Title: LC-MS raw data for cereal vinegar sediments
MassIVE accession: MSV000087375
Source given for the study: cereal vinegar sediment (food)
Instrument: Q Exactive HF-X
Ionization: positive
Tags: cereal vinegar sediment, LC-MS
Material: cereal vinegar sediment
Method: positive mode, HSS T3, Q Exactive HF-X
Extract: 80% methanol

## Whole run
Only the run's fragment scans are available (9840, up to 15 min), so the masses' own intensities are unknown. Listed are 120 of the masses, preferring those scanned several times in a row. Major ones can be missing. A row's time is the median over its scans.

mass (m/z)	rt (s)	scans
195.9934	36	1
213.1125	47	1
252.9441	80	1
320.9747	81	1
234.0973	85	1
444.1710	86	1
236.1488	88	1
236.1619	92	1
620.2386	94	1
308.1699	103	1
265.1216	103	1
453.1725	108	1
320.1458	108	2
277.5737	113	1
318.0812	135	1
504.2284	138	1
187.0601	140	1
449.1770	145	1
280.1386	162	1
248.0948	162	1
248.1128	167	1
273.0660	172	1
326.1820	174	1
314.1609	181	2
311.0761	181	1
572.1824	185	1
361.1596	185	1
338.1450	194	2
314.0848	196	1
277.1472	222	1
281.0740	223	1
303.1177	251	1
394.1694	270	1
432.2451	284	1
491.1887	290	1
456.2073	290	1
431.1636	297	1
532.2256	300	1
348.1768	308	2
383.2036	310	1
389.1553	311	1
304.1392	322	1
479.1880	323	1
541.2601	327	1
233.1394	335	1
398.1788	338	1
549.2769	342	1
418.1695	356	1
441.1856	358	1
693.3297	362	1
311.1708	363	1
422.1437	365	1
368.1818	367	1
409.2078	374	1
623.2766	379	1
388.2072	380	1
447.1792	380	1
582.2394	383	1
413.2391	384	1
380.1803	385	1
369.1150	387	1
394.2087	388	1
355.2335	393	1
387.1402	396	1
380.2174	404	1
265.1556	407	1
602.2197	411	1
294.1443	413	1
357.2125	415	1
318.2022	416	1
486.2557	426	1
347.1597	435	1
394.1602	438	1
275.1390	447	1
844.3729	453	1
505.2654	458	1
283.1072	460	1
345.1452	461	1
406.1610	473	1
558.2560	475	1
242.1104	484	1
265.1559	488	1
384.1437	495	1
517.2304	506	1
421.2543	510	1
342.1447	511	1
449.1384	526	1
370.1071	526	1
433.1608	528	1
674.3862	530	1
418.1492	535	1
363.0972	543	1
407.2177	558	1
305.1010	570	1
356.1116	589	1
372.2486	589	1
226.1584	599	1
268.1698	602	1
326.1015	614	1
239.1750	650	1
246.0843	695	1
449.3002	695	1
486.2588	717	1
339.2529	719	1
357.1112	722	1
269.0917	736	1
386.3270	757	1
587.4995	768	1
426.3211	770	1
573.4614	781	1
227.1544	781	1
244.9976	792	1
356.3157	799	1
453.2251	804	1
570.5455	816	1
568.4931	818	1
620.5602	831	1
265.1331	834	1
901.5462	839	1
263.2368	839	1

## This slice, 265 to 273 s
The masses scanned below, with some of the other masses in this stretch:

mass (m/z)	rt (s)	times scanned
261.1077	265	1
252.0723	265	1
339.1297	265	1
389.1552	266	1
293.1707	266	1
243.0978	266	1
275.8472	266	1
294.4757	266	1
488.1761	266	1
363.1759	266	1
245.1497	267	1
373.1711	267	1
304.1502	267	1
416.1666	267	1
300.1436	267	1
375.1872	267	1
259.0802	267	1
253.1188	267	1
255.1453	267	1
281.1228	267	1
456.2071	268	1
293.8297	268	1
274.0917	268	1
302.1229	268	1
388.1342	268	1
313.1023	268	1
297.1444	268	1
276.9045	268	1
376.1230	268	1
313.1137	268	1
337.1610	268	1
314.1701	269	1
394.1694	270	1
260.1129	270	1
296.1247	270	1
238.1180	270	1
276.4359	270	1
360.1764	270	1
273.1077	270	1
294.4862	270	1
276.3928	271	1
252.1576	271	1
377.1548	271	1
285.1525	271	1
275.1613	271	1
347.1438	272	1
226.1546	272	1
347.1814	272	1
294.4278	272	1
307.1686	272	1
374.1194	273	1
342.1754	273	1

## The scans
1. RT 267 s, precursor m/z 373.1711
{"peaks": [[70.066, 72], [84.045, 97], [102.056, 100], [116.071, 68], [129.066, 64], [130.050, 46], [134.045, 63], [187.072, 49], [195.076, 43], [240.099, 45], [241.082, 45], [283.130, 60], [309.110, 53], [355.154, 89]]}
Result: Ion formula probably C15H25N4O7+.
Peak assignments: 309.110 C14H17N2O6+; 283.130 C13H19N2O5+ (loss of C2H6N2O2); 241.082 C10H13N2O5+ (loss of C5H12N2O2); 240.099 C10H14N3O4+ (loss of C5H11NO3); 187.072 C7H11N2O4+ (loss of C8H14N2O3); 134.045 C4H8NO4+; 130.050 C5H8NO3+; 129.066 C5H9N2O2+; 116.071 C5H10NO2+; 102.056 C4H8NO2+; 84.045 C4H6NO+; 70.066 C4H8N+

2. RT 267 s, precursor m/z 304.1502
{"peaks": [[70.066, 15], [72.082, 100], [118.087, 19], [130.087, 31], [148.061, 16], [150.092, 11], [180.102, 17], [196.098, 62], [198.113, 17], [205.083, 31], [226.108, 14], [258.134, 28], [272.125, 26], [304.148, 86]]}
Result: Losses from the precursor: CH4O to 272.125. Fragments with one fitting formula: 150.092 C9H12NO+, 130.087 C6H12NO2+, 118.087 C5H12NO2+, 72.082 C4H10N+, 70.066 C4H8N+.

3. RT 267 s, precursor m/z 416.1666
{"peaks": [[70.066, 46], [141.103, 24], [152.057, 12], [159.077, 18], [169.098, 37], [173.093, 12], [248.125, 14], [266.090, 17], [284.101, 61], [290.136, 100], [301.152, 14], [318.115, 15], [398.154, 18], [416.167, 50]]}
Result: Ion formula probably C17H26N3O9+. Another ion of the same compound would help confirm this.
Peak assignments: 416.167 C17H26N3O9+ precursor; 290.136 C11H20N3O6+ (loss of C6H6O3); 284.101 C12H16N2O6+•; 266.090 C12H14N2O5+•; 248.125 C9H18N3O5+ (loss of C8H8O4); 173.093 C7H13N2O3+; 169.098 C8H13N2O2+; 159.077 C6H11N2O3+; 141.103 C7H13N2O+; 70.066 C4H8N+

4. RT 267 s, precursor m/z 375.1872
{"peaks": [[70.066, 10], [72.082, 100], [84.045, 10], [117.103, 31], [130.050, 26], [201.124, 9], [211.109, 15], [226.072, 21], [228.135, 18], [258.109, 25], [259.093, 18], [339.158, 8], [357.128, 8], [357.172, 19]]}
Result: Fragments with one fitting formula: 130.050 C5H8NO3+, 117.103 C5H13N2O+, 84.045 C4H6NO+, 72.082 C4H10N+, 70.066 C4H8N+. Formula candidates: C15H27N4O7+, score 0.38.

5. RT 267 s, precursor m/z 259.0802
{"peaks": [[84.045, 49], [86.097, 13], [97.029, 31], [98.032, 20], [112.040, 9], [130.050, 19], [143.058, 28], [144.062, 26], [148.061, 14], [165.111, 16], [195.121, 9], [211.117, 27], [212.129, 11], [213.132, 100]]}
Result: Losses from the precursor: C6H10O5 to 97.029. Fragments with one fitting formula: 148.061 C5H10NO4+, 130.050 C5H8NO3+, 112.040 C5H6NO2+, 97.029 C5H5O2+, 84.045 C4H6NO+. Often a marker: 84.045 (glutamate or glutamine fragment); isomers are possible.

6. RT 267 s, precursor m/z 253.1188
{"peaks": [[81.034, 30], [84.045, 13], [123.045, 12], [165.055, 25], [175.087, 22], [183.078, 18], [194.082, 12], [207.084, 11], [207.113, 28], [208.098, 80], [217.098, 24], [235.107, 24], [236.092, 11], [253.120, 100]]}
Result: The ion is C12H17N2O4+.
Peak assignments: 253.120 C12H17N2O4+ precursor; 236.092 C12H14NO4+ (loss of NH3); 217.098 C12H13N2O2+ (loss of 2 H2O); 208.098 C11H14NO3+ (loss of CH3NO); 207.113 C11H15N2O2+ (loss of CH2O2); 194.082 C10H12NO3+ (loss of C2H5NO); 183.078 C8H11N2O3+ (loss of C4H6O); 175.087 C10H11N2O+ (loss of C2H6O3); 165.055 C9H9O3+ (loss of C3H8N2O); 123.045 C7H7O2+ (loss of C5H10N2O2); 84.045 C4H6NO+ (loss of C8H11NO3); 81.034 C5H5O+ (loss of C7H12N2O3)

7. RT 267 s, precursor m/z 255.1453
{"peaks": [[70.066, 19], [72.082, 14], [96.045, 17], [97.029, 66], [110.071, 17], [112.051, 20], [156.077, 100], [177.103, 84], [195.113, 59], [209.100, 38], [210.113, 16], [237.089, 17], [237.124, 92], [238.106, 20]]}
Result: C11H19N4O3+; most likely C11H18N4O3 as [M+H]+. No structure assigned. Likely class: Carboxylic acids and derivatives. This scan alone may not settle the call.
Peak assignments: 195.113 C10H15N2O2+ (loss of CH4N2O); 177.103 C10H13N2O+ (loss of CH6N2O2); 156.077 C6H10N3O2+ (loss of C5H9NO); 112.051 C4H6N3O+ (loss of C7H13NO2); 110.071 C5H8N3+ (loss of C6H11NO3); 97.029 C5H5O2+ (loss of C6H14N4O); 96.045 C5H6NO+ (loss of C6H13N3O2); 72.082 C4H10N+ (loss of C7H9N3O3); 70.066 C4H8N+ (loss of C7H11N3O3)

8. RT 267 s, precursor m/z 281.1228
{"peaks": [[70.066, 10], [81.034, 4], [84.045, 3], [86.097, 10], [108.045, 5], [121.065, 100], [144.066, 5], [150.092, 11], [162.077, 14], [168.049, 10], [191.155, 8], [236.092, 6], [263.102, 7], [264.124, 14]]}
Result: Fragments with one fitting formula: 162.077 C6H12NO4+, 144.066 C6H10NO3+, 121.065 C8H9O+, 108.045 C6H6NO+, 86.097 C5H12N+, 70.066 C4H8N+.

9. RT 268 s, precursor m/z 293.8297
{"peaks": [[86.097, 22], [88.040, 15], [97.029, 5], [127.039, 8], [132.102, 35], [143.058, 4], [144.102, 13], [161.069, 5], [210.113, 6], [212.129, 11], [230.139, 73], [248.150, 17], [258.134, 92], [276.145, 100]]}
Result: Fragments with one fitting formula: 88.040 C3H6NO2+, 86.097 C5H12N+. Often a marker: 86.097 (leucine or isoleucine immonium); isomers are possible.

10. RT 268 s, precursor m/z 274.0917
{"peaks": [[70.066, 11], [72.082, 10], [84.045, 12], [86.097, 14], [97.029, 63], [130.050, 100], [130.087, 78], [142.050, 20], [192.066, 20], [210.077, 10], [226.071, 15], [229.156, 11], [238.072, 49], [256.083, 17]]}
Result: The ion is C11H16NO7+.
Chance of each structure for C11H17NO8 [M+H-H2O]+: N-Fructosyl pyroglutamate, O=C(O)C1CCC(=O)N1CC1(O)OC(CO)C(O)C1O 0.12; O=C(O)C1CCC(=O)N1CC1(O)OCC(O)C(O)C1O 0.07; O=C(CN1C(=O)CCC1C(=O)O)C(O)C(O)C(O)CO 0.04; none of these 0.77
Peak assignments: 256.083 C11H14NO6+ (loss of H2O); 238.072 C11H12NO5+ (loss of 2 H2O); 226.071 C10H12NO5+ (loss of CH4O2); 210.077 C10H12NO4+ (loss of CH2O2 + H2O); 192.066 C10H10NO3+; 142.050 C6H8NO3+ (loss of C5H8O4); 130.087 C6H12NO2+ (loss of C5H4O5); 130.050 C5H8NO3+ (loss of C6H8O4); 97.029 C5H5O2+ (loss of C6H11NO5); 86.097 C5H12N+ (loss of C6H4O7); 84.045 C4H6NO+ (loss of C7H10O6); 72.082 C4H10N+; 70.066 C4H8N+

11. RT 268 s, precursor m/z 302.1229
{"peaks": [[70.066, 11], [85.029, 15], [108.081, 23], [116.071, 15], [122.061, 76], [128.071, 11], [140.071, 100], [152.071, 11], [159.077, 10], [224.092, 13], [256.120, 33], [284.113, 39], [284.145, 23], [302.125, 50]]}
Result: C13H20NO7+; most likely C13H19NO7 as [M+H]+. No structure assigned.
Peak assignments: 302.125 C13H20NO7+ precursor; 284.113 C13H18NO6+ (loss of H2O); 256.120 C12H18NO5+ (loss of CH2O2); 152.071 C8H10NO2+ (loss of C5H10O5); 140.071 C7H10NO2+ (loss of C6H10O5); 128.071 C6H10NO2+ (loss of C7H10O5); 122.061 C7H8NO+ (loss of C6H12O6); 116.071 C5H10NO2+ (loss of C8H10O5); 108.081 C7H10N+ (loss of C6H10O7); 85.029 C4H5O2+; 70.066 C4H8N+

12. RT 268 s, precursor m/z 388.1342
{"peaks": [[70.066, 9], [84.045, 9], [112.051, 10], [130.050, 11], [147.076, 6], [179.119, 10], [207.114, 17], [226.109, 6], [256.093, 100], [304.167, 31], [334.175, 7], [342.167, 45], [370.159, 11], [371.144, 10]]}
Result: Losses from the precursor: C5H8O4 to 256.093. Fragments with one fitting formula: 130.050 C5H8NO3+, 112.051 C4H6N3O+, 84.045 C4H6NO+, 70.066 C4H8N+.

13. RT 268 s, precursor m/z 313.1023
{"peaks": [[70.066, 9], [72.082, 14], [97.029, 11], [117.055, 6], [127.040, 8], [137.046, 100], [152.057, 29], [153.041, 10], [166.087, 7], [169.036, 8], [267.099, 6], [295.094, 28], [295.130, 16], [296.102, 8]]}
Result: Losses from the precursor: H2O to 295.094. Fragments with one fitting formula: 137.046 C5H5N4O+, 127.040 C6H7O3+, 117.055 C5H9O3+, 97.029 C5H5O2+, 72.082 C4H10N+, 70.066 C4H8N+.

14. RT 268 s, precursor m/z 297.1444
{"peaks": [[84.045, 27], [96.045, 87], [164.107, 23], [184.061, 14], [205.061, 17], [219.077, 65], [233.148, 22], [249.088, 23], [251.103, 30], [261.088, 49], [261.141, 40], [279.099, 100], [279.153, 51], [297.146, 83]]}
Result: Losses from the precursor: C2H6O to 251.103. Fragments with one fitting formula: 164.107 C10H14NO+, 96.045 C5H6NO+, 84.045 C4H6NO+. Often a marker: 84.045 (glutamate or glutamine fragment); isomers are possible.

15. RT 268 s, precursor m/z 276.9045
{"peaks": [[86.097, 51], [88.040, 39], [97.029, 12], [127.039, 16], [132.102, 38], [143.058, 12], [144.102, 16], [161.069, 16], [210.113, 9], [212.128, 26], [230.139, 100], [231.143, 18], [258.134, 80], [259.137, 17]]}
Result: Not annotated.

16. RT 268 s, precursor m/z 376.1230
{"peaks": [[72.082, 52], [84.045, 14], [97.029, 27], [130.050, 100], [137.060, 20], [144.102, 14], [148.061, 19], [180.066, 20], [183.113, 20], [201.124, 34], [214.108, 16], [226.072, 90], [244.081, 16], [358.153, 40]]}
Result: Losses from the precursor: C5H8O4 to 244.081. Fragments with one fitting formula: 148.061 C5H10NO4+, 144.102 C7H14NO2+, 130.050 C5H8NO3+, 97.029 C5H5O2+, 84.045 C4H6NO+, 72.082 C4H10N+.

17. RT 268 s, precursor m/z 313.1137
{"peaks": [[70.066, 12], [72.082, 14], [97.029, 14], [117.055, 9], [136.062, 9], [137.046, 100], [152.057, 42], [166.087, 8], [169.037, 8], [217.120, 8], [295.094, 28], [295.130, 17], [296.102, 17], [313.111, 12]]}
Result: C12H17N4O6+; most likely C12H16N4O6 as [M+H]+. No structure assigned.
Peak assignments: 217.120 C9H17N2O4+ (loss of C3N2O2); 169.037 C5H5N4O3+ (loss of C7H12O3); 166.087 C9H12NO2+ (loss of C3H5N3O4); 137.046 C5H5N4O+ (loss of C7H12O5); 117.055 C5H9O3+ (loss of C7H8N4O3); 97.029 C5H5O2+; 72.082 C4H10N+; 70.066 C4H8N+

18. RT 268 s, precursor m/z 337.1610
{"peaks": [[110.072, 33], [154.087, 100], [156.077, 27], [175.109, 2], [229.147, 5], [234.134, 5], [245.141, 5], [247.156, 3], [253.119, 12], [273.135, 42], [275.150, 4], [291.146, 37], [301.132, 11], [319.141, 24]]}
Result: C13H25N2O8+; most likely C13H24N2O8 as [M+H]+. No structure assigned.

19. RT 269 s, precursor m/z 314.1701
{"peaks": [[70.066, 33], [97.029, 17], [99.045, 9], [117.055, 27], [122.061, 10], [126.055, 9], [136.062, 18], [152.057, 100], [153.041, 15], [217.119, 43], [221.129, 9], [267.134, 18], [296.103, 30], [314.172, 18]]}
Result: Fragments with one fitting formula: 136.062 C5H6N5+, 126.055 C6H8NO2+, 122.061 C7H8NO+, 117.055 C5H9O3+, 99.045 C5H7O2+, 97.029 C5H5O2+, 70.066 C4H8N+. Often a marker: 136.062 (protonated adenine), 70.066 (proline immonium); isomers are possible.

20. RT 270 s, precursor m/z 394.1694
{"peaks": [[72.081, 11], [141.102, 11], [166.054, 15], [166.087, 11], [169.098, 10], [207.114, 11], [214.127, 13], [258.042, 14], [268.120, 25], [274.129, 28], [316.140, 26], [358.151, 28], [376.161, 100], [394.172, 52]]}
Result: Losses from the precursor: H2O to 376.161, 2 H2O to 358.151. Fragments with one fitting formula: 169.098 C8H13N2O2+, 141.102 C7H13N2O+, 72.081 C4H10N+. Formula candidates: C15H25N5NaO6+, score 0.48.

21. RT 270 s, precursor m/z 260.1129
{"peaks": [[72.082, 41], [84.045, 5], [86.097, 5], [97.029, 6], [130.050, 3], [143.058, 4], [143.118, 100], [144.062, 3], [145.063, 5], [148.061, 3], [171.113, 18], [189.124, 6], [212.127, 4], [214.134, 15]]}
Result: The ion is C11H18NO6+. This scan alone may not settle the call. Some main peaks are unassigned, so the spectrum may be mixed.

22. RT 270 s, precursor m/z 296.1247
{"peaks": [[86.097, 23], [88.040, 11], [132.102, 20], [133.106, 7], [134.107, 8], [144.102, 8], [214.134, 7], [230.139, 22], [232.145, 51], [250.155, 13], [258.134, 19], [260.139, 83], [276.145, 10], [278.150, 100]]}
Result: Fragments with one fitting formula: 144.102 C7H14NO2+, 132.102 C6H14NO2+, 88.040 C3H6NO2+, 86.097 C5H12N+. Often a marker: 86.097 (leucine or isoleucine immonium); isomers are possible.

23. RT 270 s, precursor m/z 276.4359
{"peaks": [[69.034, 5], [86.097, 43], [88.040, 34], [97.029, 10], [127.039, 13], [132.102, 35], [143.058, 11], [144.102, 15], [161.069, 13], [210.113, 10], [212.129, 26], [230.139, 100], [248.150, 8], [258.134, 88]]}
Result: Unassigned.

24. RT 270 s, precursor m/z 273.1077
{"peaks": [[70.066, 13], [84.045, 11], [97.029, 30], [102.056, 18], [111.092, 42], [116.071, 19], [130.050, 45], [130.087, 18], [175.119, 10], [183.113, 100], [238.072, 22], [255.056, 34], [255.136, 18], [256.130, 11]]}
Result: The ion is C11H17N2O6+. Likely class: Carboxylic acids and derivatives.
Peak assignments: 238.072 C11H12NO5+ (loss of H2O + NH3); 183.113 C9H15N2O2+ (loss of C2H2O4); 130.087 C6H12NO2+ (loss of C5H5NO4); 130.050 C5H8NO3+ (loss of C6H9NO3); 116.071 C5H10NO2+ (loss of C6H7NO4); 111.092 C6H11N2+ (loss of C5H6O6); 102.056 C4H8NO2+ (loss of C7H9NO4); 97.029 C5H5O2+ (loss of C6H12N2O4); 84.045 C4H6NO+ (loss of C7H11NO5); 70.066 C4H8N+

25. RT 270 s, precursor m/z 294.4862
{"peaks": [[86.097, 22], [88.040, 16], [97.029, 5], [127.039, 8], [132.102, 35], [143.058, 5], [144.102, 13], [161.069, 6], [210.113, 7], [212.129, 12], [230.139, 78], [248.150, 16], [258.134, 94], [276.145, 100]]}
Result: Fragments with one fitting formula: 88.040 C3H6NO2+, 86.097 C5H12N+. Often a marker: 86.097 (leucine or isoleucine immonium); isomers are possible.

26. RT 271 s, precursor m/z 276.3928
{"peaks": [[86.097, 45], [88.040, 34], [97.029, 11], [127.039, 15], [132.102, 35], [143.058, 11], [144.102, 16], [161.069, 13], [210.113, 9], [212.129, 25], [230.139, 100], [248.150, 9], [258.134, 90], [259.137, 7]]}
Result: No confident match or formula.

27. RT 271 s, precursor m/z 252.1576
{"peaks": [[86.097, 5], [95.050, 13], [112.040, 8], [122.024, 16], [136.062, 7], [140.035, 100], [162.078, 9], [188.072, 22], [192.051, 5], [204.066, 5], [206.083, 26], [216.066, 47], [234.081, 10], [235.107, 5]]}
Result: Fragments with one fitting formula: 162.078 C7H8N5+, 136.062 C5H6N5+.

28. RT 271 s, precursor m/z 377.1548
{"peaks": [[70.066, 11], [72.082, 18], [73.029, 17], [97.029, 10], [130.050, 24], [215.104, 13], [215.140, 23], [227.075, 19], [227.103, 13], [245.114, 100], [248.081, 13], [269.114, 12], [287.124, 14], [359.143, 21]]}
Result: C15H25N2O9+; most likely C15H24N2O9 as [M+H]+. No structure assigned.
Peak assignments: 269.114 C12H17N2O5+ (loss of C3H8O4); 248.081 C12H12N2O4+•; 245.114 C10H17N2O5+ (loss of C5H8O4); 227.103 C10H15N2O4+ (loss of C5H10O5); 215.140 C10H19N2O3+ (loss of C5H6O6); 215.104 C9H15N2O4+ (loss of C6H10O5); 130.050 C5H8NO3+; 97.029 C5H5O2+; 73.029 C3H5O2+; 72.082 C4H10N+; 70.066 C4H8N+

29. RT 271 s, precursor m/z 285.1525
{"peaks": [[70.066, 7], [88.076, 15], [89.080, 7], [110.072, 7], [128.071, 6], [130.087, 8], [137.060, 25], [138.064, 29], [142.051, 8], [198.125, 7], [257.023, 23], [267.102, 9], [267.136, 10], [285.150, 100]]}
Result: Fragments with one fitting formula: 130.087 C6H12NO2+, 88.076 C4H10NO+, 70.066 C4H8N+. Often a marker: 70.066 (proline immonium); isomers are possible.

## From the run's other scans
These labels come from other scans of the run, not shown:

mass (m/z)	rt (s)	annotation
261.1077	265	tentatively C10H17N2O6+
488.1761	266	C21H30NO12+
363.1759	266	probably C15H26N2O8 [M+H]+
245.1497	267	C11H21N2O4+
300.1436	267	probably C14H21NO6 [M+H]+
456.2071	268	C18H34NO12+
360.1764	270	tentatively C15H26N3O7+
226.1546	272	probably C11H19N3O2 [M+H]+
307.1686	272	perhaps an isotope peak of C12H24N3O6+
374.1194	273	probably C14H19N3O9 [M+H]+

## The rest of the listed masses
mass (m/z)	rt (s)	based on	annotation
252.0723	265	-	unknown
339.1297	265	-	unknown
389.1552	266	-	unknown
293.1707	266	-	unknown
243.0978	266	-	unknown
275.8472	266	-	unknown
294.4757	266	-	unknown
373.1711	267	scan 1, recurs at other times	tentatively C15H25N4O7+ (perhaps background, or a peak's tail)
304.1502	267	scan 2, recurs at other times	unknown (perhaps background, or a peak's tail)
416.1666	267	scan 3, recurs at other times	tentatively C17H26N3O9+ (perhaps background, or a peak's tail)
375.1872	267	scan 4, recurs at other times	unknown (perhaps background, or a peak's tail)
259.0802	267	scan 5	unknown
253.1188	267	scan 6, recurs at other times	C12H17N2O4+ (perhaps background, or a peak's tail)
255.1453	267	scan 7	probably C11H18N4O3 [M+H]+
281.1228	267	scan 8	unknown
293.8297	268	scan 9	unknown
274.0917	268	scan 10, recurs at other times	C11H16NO7+ (perhaps background, or a peak's tail)
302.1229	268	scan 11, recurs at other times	probably C13H19NO7 [M+H]+ (perhaps background, or a peak's tail)
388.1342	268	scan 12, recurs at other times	unknown (perhaps background, or a peak's tail)
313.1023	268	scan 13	unknown
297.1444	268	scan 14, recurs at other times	unknown (perhaps background, or a peak's tail)
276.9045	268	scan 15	unknown
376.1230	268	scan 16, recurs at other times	unknown (perhaps background, or a peak's tail)
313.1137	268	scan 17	probably C12H16N4O6 [M+H]+
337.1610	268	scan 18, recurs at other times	probably C13H24N2O8 [M+H]+ (perhaps background, or a peak's tail)
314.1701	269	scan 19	unknown
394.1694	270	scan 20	unknown
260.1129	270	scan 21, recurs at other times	probably C11H18NO6+ (the spectrum may be mixed) (perhaps background, or a peak's tail)
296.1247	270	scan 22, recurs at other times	unknown (perhaps background, or a peak's tail)
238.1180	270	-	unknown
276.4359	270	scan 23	unknown
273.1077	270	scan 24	C11H17N2O6+
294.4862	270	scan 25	unknown
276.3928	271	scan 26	unknown
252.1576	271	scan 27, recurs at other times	unknown (perhaps background, or a peak's tail)
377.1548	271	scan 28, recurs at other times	probably C15H24N2O9 [M+H]+ (perhaps background, or a peak's tail)
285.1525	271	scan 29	unknown
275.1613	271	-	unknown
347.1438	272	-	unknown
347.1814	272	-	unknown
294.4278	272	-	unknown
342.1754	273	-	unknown